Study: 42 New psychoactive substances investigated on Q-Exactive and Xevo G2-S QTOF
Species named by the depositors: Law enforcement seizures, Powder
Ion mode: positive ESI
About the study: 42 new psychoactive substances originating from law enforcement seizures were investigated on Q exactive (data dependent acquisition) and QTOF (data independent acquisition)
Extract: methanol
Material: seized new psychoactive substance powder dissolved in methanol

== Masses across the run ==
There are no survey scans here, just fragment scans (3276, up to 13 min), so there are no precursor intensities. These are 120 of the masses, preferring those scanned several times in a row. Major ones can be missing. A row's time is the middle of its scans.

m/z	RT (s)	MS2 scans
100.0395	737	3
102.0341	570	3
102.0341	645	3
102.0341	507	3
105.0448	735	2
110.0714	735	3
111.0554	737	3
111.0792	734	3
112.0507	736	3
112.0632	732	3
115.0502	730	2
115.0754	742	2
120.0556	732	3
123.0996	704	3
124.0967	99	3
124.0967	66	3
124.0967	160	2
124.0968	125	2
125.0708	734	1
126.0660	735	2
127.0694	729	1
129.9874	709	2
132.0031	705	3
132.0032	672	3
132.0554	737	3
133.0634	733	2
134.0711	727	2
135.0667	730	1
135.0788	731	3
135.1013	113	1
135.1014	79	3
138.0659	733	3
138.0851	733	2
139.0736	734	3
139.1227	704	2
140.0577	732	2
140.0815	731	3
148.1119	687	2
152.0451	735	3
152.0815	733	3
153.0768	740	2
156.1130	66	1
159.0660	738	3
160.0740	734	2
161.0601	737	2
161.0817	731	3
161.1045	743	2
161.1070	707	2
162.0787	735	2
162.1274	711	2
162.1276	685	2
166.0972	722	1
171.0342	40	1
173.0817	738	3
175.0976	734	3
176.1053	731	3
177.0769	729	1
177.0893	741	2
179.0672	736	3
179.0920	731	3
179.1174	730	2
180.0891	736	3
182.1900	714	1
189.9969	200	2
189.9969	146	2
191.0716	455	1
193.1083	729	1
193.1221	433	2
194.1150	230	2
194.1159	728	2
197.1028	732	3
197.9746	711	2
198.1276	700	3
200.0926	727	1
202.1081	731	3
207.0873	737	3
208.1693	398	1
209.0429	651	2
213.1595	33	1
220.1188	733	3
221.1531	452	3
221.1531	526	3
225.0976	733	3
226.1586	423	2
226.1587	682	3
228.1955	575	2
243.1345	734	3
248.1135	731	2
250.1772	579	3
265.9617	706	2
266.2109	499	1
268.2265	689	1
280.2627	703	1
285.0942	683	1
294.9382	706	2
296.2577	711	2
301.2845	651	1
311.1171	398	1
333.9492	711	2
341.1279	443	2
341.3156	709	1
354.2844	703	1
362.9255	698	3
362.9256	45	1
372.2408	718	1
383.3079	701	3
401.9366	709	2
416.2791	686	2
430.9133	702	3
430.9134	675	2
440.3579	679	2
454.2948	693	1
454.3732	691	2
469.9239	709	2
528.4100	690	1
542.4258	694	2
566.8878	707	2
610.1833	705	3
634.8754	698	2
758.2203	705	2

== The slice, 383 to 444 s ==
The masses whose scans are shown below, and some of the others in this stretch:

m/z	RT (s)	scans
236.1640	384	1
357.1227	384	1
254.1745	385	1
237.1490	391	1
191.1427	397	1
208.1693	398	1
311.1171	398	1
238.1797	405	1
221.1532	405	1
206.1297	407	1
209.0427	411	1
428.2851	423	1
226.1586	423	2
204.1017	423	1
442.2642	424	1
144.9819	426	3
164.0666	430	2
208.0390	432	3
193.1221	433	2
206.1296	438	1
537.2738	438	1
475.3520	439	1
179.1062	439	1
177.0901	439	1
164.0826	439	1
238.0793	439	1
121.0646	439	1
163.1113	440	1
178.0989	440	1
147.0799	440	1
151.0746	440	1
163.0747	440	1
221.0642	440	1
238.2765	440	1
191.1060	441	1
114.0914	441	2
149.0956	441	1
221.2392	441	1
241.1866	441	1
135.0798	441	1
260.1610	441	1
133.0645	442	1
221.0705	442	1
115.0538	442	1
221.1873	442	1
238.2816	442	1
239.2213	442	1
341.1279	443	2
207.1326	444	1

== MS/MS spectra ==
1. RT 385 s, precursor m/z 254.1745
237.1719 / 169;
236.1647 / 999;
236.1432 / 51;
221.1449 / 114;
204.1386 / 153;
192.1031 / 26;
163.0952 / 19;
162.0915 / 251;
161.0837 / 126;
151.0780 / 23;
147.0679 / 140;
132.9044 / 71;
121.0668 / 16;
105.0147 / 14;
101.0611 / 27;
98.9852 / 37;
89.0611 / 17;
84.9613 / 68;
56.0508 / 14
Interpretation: The ion is C14H24NO3+. This ion alone may not settle the call.
Assigned peaks:
m/z 204.1386 C13H18NO+
m/z 236.1647 C14H22NO2+ (H2O lost)

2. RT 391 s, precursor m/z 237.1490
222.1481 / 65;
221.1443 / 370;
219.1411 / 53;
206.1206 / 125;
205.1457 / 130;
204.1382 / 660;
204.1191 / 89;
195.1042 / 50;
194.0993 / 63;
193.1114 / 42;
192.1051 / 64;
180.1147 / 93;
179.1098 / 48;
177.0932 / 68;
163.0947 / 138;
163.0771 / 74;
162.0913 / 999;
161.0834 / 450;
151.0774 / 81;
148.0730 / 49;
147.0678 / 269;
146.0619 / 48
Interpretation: Best ion formula, uncertain: C14H21O3+. This spectrum alone may not be enough to confirm it.

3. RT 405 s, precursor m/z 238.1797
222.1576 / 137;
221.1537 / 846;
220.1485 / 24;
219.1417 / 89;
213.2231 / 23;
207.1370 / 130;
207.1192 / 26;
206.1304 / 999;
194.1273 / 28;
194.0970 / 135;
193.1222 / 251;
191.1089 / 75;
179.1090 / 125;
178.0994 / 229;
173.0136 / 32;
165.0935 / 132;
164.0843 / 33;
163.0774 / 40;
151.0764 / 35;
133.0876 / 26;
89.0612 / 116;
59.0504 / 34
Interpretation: The ion is C14H24NO2+.
Assigned peaks:
m/z 179.1090 C11H15O2+ (C3H9N lost)
m/z 193.1222 C12H17O2+ (C2H7N lost)
m/z 207.1370 C13H19O2+ (CH5N lost)
m/z 221.1537 C14H21O2+ (NH3 lost)

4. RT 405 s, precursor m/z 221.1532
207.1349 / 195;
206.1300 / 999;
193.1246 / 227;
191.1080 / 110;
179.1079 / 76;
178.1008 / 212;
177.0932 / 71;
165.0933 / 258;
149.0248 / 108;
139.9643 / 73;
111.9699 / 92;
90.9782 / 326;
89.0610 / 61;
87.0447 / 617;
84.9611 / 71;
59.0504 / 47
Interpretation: The ion is C14H21O2+.
Assigned peaks:
m/z 59.0504 C3H7O+ (C11H14O lost)
m/z 87.0447 C4H7O2+ (C10H14 lost)
m/z 177.0932 C11H13O2+ (C3H8 lost)
m/z 179.1079 C11H15O2+ (C3H6 lost)
m/z 191.1080 C12H15O2+ (C2H6 lost)
m/z 193.1246 C12H17O2+ (C2H4 lost)

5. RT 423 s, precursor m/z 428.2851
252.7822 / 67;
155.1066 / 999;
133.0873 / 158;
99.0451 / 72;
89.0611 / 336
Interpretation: By mass alone: 89.0611 C4H9O2+. Formula candidates: C19H42NO9+ 0.29. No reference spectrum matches.

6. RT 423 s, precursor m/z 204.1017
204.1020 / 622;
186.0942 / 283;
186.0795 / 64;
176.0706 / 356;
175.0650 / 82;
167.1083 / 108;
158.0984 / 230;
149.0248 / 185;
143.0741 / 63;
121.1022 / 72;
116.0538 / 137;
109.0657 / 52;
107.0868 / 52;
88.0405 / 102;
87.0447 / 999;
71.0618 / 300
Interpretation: The ion is C12H14NO2+.
Assigned peaks:
m/z 87.0447 C4H7O2+ (C8H7N lost)
m/z 88.0405 C3H6NO2+ (C9H8 lost)
m/z 107.0868 C8H11+ (C4H3NO2 lost)
m/z 109.0657 C7H9O+ (C5H5NO lost)
m/z 121.1022 C9H13+ (C3HNO2 lost)
m/z 158.0984 C11H12N+ (CH2O2 lost)
m/z 176.0706 C10H10NO2+ (C2H4 lost)
m/z 204.1020 C12H14NO2+ (precursor)
Possible structures for C12H13NO2 [M+H]+ (probability):
Indole-3-butyric acid, O=C(O)CCCc1c[nH]c2ccccc12 (12%)
none of these (88%)

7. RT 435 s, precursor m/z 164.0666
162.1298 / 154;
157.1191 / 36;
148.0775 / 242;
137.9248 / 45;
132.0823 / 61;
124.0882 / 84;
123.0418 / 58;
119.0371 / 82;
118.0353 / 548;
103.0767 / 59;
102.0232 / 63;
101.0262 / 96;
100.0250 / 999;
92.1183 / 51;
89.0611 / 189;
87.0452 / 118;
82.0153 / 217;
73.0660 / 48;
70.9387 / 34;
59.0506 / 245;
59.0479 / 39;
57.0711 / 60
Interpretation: Reads as magnesium adduct ion (MgC6H10N3O+). This scan alone may not settle the call.

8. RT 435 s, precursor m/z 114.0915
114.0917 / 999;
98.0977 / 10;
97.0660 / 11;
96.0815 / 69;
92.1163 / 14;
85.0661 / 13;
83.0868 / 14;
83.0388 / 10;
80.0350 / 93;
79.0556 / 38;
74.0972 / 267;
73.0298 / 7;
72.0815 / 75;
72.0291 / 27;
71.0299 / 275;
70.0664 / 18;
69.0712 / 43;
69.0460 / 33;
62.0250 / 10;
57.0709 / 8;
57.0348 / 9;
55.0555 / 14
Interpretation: Likely formula C6H11NO ([M+H]+, ion C6H12NO+).
Assigned peaks:
m/z 55.0555 C4H7+ (C2H5NO lost)
m/z 69.0712 C5H9+ (CH3NO lost)
m/z 70.0664 C4H8N+ (C2H4O lost)
m/z 72.0815 C4H10N+ (C2H2O lost)
m/z 79.0556 C6H7+ (H2O + NH3 lost)
m/z 85.0661 C5H9O+ (CH3N lost)
m/z 96.0815 C6H10N+ (H2O lost)
m/z 97.0660 C6H9O+ (NH3 lost)
m/z 114.0917 C6H12NO+ (precursor)
Possible structures for C6H11NO [M+H]+ (probability):
Caprolactam, OC1=NCCCCC1 (39%)
azepan-4-one, O=C1CCCNCC1 (3%)
2-Acetylpyrrolidine, CC(=O)C1CCCN1 (3%)
none of these (55%)

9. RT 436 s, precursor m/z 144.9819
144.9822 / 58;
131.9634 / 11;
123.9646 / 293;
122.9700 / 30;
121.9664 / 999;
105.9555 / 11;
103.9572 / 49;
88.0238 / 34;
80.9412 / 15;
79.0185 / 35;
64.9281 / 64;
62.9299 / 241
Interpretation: Likely inorganic or metal-containing ion.

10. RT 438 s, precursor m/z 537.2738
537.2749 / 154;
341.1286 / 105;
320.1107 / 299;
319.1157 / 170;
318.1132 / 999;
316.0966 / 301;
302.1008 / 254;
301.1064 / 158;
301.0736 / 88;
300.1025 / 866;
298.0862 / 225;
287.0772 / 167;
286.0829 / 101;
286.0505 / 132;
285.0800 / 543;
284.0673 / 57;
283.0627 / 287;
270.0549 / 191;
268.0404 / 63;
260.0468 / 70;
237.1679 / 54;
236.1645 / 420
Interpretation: Best ion formula, uncertain: C26H41N4O6S+.
Assigned peaks:
m/z 236.1645 C14H22NO2+
m/z 298.0862 C12H16N3O4S+
m/z 300.1025 C12H18N3O4S+
m/z 302.1008 C16H16NO5+
m/z 318.1132 C12H20N3O5S+
m/z 341.1286 C14H21N4O4S+ (C12H20O2 lost)
m/z 537.2749 C26H41N4O6S+ (precursor)

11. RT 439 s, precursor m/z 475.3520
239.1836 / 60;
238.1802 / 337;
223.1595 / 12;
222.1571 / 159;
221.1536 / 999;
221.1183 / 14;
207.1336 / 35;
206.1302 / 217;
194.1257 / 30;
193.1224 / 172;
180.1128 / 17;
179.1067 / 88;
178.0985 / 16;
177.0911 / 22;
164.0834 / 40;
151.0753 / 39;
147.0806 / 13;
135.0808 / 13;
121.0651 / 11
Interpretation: Formula candidates: C28H47N2O4+ 0.25. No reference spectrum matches.

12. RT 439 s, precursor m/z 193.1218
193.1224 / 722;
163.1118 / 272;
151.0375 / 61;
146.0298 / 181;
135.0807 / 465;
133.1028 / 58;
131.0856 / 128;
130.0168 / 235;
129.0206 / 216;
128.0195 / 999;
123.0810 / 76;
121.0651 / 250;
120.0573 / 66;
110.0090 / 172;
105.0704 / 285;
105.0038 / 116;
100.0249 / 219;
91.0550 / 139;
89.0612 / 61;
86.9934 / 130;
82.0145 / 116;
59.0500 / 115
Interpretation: Best ion formula, uncertain: C12H17O2+. Possibly formed in the source. Some main peaks are unassigned, so the spectrum may be mixed.

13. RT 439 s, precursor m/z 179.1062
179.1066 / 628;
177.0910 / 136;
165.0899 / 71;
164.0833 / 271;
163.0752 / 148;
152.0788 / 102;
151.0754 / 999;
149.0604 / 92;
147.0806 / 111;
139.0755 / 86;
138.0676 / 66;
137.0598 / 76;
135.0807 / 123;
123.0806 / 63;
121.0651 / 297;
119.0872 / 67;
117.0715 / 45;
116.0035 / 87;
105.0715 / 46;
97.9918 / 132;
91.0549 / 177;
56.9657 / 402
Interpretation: Likely formula C11H14O2 ([M+H]+, ion C11H15O2+).
Assigned peaks:
m/z 91.0549 C7H7+ (C4H8O2 lost)
m/z 105.0715 C8H9+ (C3H6O2 lost)
m/z 117.0715 C9H9+ (C2H6O2 lost)
m/z 119.0872 C9H11+ (C2H4O2 lost)
m/z 121.0651 C8H9O+ (C3H6O lost)
m/z 123.0806 C8H11O+ (C3H4O lost)
m/z 135.0807 C9H11O+ (C2H4O lost)
m/z 137.0598 C8H9O2+ (C3H6 lost)
m/z 139.0755 C8H11O2+ (C3H4 lost)
m/z 147.0806 C10H11O+ (CH4O lost)
m/z 149.0604 C9H9O2+ (C2H6 lost)
m/z 151.0754 C9H11O2+ (C2H4 lost)
m/z 163.0752 C10H11O2+ (CH4 lost)
m/z 179.1066 C11H15O2+ (precursor)

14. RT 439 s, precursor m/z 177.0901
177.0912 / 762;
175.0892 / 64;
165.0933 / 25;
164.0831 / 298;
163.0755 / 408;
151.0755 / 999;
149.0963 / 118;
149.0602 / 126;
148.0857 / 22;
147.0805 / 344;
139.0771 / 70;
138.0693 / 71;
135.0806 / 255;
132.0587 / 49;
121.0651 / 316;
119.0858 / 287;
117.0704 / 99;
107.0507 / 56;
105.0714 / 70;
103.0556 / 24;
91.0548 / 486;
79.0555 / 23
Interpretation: Best ion formula, uncertain: C11H13O2+.
Assigned peaks:
m/z 91.0548 C7H7+ (C4H6O2 lost)
m/z 105.0714 C8H9+ (C3H4O2 lost)
m/z 107.0507 C7H7O+ (C4H6O lost)
m/z 117.0704 C9H9+ (C2H4O2 lost)
m/z 119.0858 C9H11+ (C2H2O2 lost)
m/z 121.0651 C8H9O+ (C3H4O lost)
m/z 135.0806 C9H11O+ (C2H2O lost)
m/z 139.0771 C8H11O2+ (C3H2 lost)
m/z 147.0805 C10H11O+ (CH2O lost)
m/z 149.0602 C9H9O2+ (C2H4 lost)
m/z 149.0963 C10H13O+ (CO lost)
m/z 151.0755 C9H11O2+ (C2H2 lost)
m/z 163.0755 C10H11O2+ (CH2 lost)

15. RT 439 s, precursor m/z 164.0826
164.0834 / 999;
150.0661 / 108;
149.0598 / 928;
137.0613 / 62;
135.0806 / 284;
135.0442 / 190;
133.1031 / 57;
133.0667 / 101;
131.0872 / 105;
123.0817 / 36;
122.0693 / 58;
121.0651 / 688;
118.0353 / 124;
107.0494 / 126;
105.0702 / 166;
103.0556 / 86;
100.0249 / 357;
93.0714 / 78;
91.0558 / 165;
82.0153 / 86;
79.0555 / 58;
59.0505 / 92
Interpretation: By mass alone: 105.0702 C8H9+, 103.0556 C8H7+, 93.0714 C7H9+, 79.0555 C6H7+, 59.0505 C3H7O+. Formula: undetermined. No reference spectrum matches.

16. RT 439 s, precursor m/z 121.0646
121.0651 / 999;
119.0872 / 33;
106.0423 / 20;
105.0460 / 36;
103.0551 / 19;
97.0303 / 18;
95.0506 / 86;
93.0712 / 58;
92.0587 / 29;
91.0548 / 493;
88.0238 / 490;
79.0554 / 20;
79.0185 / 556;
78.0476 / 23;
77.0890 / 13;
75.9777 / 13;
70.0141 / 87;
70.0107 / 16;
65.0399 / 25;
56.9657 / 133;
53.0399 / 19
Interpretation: The ion is C8H9O+.
Assigned peaks:
m/z 65.0399 C5H5+ (C3H4O lost)
m/z 79.0185 C5H3O+ (C3H6 lost)
m/z 91.0548 C7H7+ (CH2O lost)
m/z 93.0712 C7H9+ (CO lost)
m/z 95.0506 C6H7O+ (C2H2 lost)
m/z 121.0651 C8H9O+ (precursor)

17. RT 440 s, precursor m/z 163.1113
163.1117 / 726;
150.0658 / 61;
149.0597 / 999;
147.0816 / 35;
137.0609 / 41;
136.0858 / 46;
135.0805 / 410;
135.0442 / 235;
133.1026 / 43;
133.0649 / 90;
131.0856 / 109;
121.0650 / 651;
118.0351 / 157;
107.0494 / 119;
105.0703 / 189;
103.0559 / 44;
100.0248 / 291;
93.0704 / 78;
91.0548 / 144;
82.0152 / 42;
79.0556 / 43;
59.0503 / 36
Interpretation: Losses from the precursor: C2H4 to 135.0805, CH4O to 131.0856, C3H6 to 121.0650, C4H8 to 107.0494. By mass alone: 105.0703 C8H9+, 93.0704 C7H9+, 91.0548 C7H7+. Formula: undetermined. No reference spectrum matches.

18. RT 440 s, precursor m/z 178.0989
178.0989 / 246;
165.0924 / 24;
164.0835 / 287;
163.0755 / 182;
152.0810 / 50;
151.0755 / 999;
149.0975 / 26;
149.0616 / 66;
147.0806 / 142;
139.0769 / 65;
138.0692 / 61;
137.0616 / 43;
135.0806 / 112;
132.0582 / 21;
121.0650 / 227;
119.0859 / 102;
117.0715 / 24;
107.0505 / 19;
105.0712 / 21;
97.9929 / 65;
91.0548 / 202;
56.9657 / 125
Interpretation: By mass alone: 91.0548 C7H7+. Formula candidates: C7H17NO2P+ 0.29. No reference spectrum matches.

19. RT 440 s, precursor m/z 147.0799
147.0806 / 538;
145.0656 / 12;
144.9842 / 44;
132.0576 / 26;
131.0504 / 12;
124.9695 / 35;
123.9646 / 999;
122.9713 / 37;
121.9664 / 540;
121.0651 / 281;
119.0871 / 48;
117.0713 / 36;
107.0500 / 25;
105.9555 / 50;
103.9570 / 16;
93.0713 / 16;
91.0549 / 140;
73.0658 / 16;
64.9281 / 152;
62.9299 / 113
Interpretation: Likely inorganic or metal-containing ion.

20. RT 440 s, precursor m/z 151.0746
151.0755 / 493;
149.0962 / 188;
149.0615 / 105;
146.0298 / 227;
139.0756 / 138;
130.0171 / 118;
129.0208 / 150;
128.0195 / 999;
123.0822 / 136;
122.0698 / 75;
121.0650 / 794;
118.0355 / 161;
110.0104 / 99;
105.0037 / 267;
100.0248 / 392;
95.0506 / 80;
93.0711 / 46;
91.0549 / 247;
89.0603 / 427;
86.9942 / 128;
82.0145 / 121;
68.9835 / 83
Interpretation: Best ion formula, uncertain: C9H11O2+. Some main peaks are unassigned, so the spectrum may be mixed.

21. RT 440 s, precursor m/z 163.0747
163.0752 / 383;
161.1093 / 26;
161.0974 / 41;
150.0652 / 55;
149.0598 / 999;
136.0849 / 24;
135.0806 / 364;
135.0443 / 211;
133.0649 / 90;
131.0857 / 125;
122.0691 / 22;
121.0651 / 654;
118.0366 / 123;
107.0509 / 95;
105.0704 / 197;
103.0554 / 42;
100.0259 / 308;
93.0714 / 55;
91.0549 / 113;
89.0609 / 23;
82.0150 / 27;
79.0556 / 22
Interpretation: The ion is C10H11O2+.
Assigned peaks:
m/z 91.0549 C7H7+ (C3H4O2 lost)
m/z 93.0714 C7H9+ (C3H2O2 lost)
m/z 103.0554 C8H7+ (C2H4O2 lost)
m/z 105.0704 C8H9+ (C2H2O2 lost)
m/z 107.0509 C7H7O+ (C3H4O lost)
m/z 121.0651 C8H9O+ (C2H2O lost)
m/z 133.0649 C9H9O+ (CH2O lost)
m/z 135.0443 C8H7O2+ (C2H4 lost)
m/z 135.0806 C9H11O+ (CO lost)
m/z 149.0598 C9H9O2+ (CH2 lost)
m/z 163.0752 C10H11O2+ (precursor)

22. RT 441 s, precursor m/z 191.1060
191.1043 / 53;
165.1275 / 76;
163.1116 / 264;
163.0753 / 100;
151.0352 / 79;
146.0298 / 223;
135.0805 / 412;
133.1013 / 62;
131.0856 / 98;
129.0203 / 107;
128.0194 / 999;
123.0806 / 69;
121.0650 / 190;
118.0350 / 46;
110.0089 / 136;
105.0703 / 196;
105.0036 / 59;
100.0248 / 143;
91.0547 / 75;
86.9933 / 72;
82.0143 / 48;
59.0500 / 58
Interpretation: Best ion formula, uncertain: C12H15O2+. Possibly formed in the source. Some main peaks are unassigned, so the spectrum may be mixed.

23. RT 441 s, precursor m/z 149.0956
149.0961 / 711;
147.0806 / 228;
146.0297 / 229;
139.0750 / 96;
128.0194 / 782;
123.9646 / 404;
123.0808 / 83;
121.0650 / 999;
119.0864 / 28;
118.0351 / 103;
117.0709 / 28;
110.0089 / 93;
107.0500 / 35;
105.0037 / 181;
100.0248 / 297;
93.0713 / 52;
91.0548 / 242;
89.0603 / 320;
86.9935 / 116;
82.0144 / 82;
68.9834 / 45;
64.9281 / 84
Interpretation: Likely formula C10H12O ([M+H]+, ion C10H13O+).

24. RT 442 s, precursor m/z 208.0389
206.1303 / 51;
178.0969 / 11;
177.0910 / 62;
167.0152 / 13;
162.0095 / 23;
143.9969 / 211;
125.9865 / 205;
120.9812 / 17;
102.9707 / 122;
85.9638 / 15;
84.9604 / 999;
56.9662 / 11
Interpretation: Reads as calcium adduct ion (CaC7H10N3O2+).

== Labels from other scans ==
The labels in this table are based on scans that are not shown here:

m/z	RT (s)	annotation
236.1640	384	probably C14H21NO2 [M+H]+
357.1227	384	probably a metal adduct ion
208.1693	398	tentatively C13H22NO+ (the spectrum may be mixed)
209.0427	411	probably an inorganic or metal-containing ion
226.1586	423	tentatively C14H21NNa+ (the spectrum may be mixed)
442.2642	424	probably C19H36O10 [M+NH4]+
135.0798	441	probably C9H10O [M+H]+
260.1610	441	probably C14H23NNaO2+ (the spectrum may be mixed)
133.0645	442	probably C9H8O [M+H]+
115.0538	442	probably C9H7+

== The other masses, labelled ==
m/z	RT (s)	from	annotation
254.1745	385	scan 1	probably C14H24NO3+
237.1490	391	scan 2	tentatively C14H21O3+
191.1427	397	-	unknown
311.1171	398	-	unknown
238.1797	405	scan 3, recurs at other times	C14H24NO2+ (perhaps background, or a peak's tail)
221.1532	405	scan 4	C14H21O2+
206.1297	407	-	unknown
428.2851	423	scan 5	unknown
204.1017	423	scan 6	C12H14NO2+
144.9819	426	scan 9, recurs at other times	probably an inorganic or metal-containing ion (perhaps background, or a peak's tail)
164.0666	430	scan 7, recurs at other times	probably a magnesium adduct ion (perhaps background, or a peak's tail)
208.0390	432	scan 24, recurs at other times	probably a calcium adduct ion (perhaps background, or a peak's tail)
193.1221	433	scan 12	tentatively C12H17O2+ (the spectrum may be mixed)
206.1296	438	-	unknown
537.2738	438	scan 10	tentatively C26H41N4O6S+
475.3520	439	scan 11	unknown
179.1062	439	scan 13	probably C11H14O2 [M+H]+
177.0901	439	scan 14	tentatively C11H13O2+
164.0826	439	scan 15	unknown
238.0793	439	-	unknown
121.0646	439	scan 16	C8H9O+
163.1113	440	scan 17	unknown
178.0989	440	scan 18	unknown
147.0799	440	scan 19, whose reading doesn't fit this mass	unknown
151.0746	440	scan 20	tentatively C9H11O2+ (the spectrum may be mixed)
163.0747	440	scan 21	C10H11O2+
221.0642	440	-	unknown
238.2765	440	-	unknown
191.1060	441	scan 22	tentatively C12H15O2+ (the spectrum may be mixed)
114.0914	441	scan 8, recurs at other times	probably C6H11NO [M+H]+ (perhaps background, or a peak's tail)
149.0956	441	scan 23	probably C10H12O [M+H]+
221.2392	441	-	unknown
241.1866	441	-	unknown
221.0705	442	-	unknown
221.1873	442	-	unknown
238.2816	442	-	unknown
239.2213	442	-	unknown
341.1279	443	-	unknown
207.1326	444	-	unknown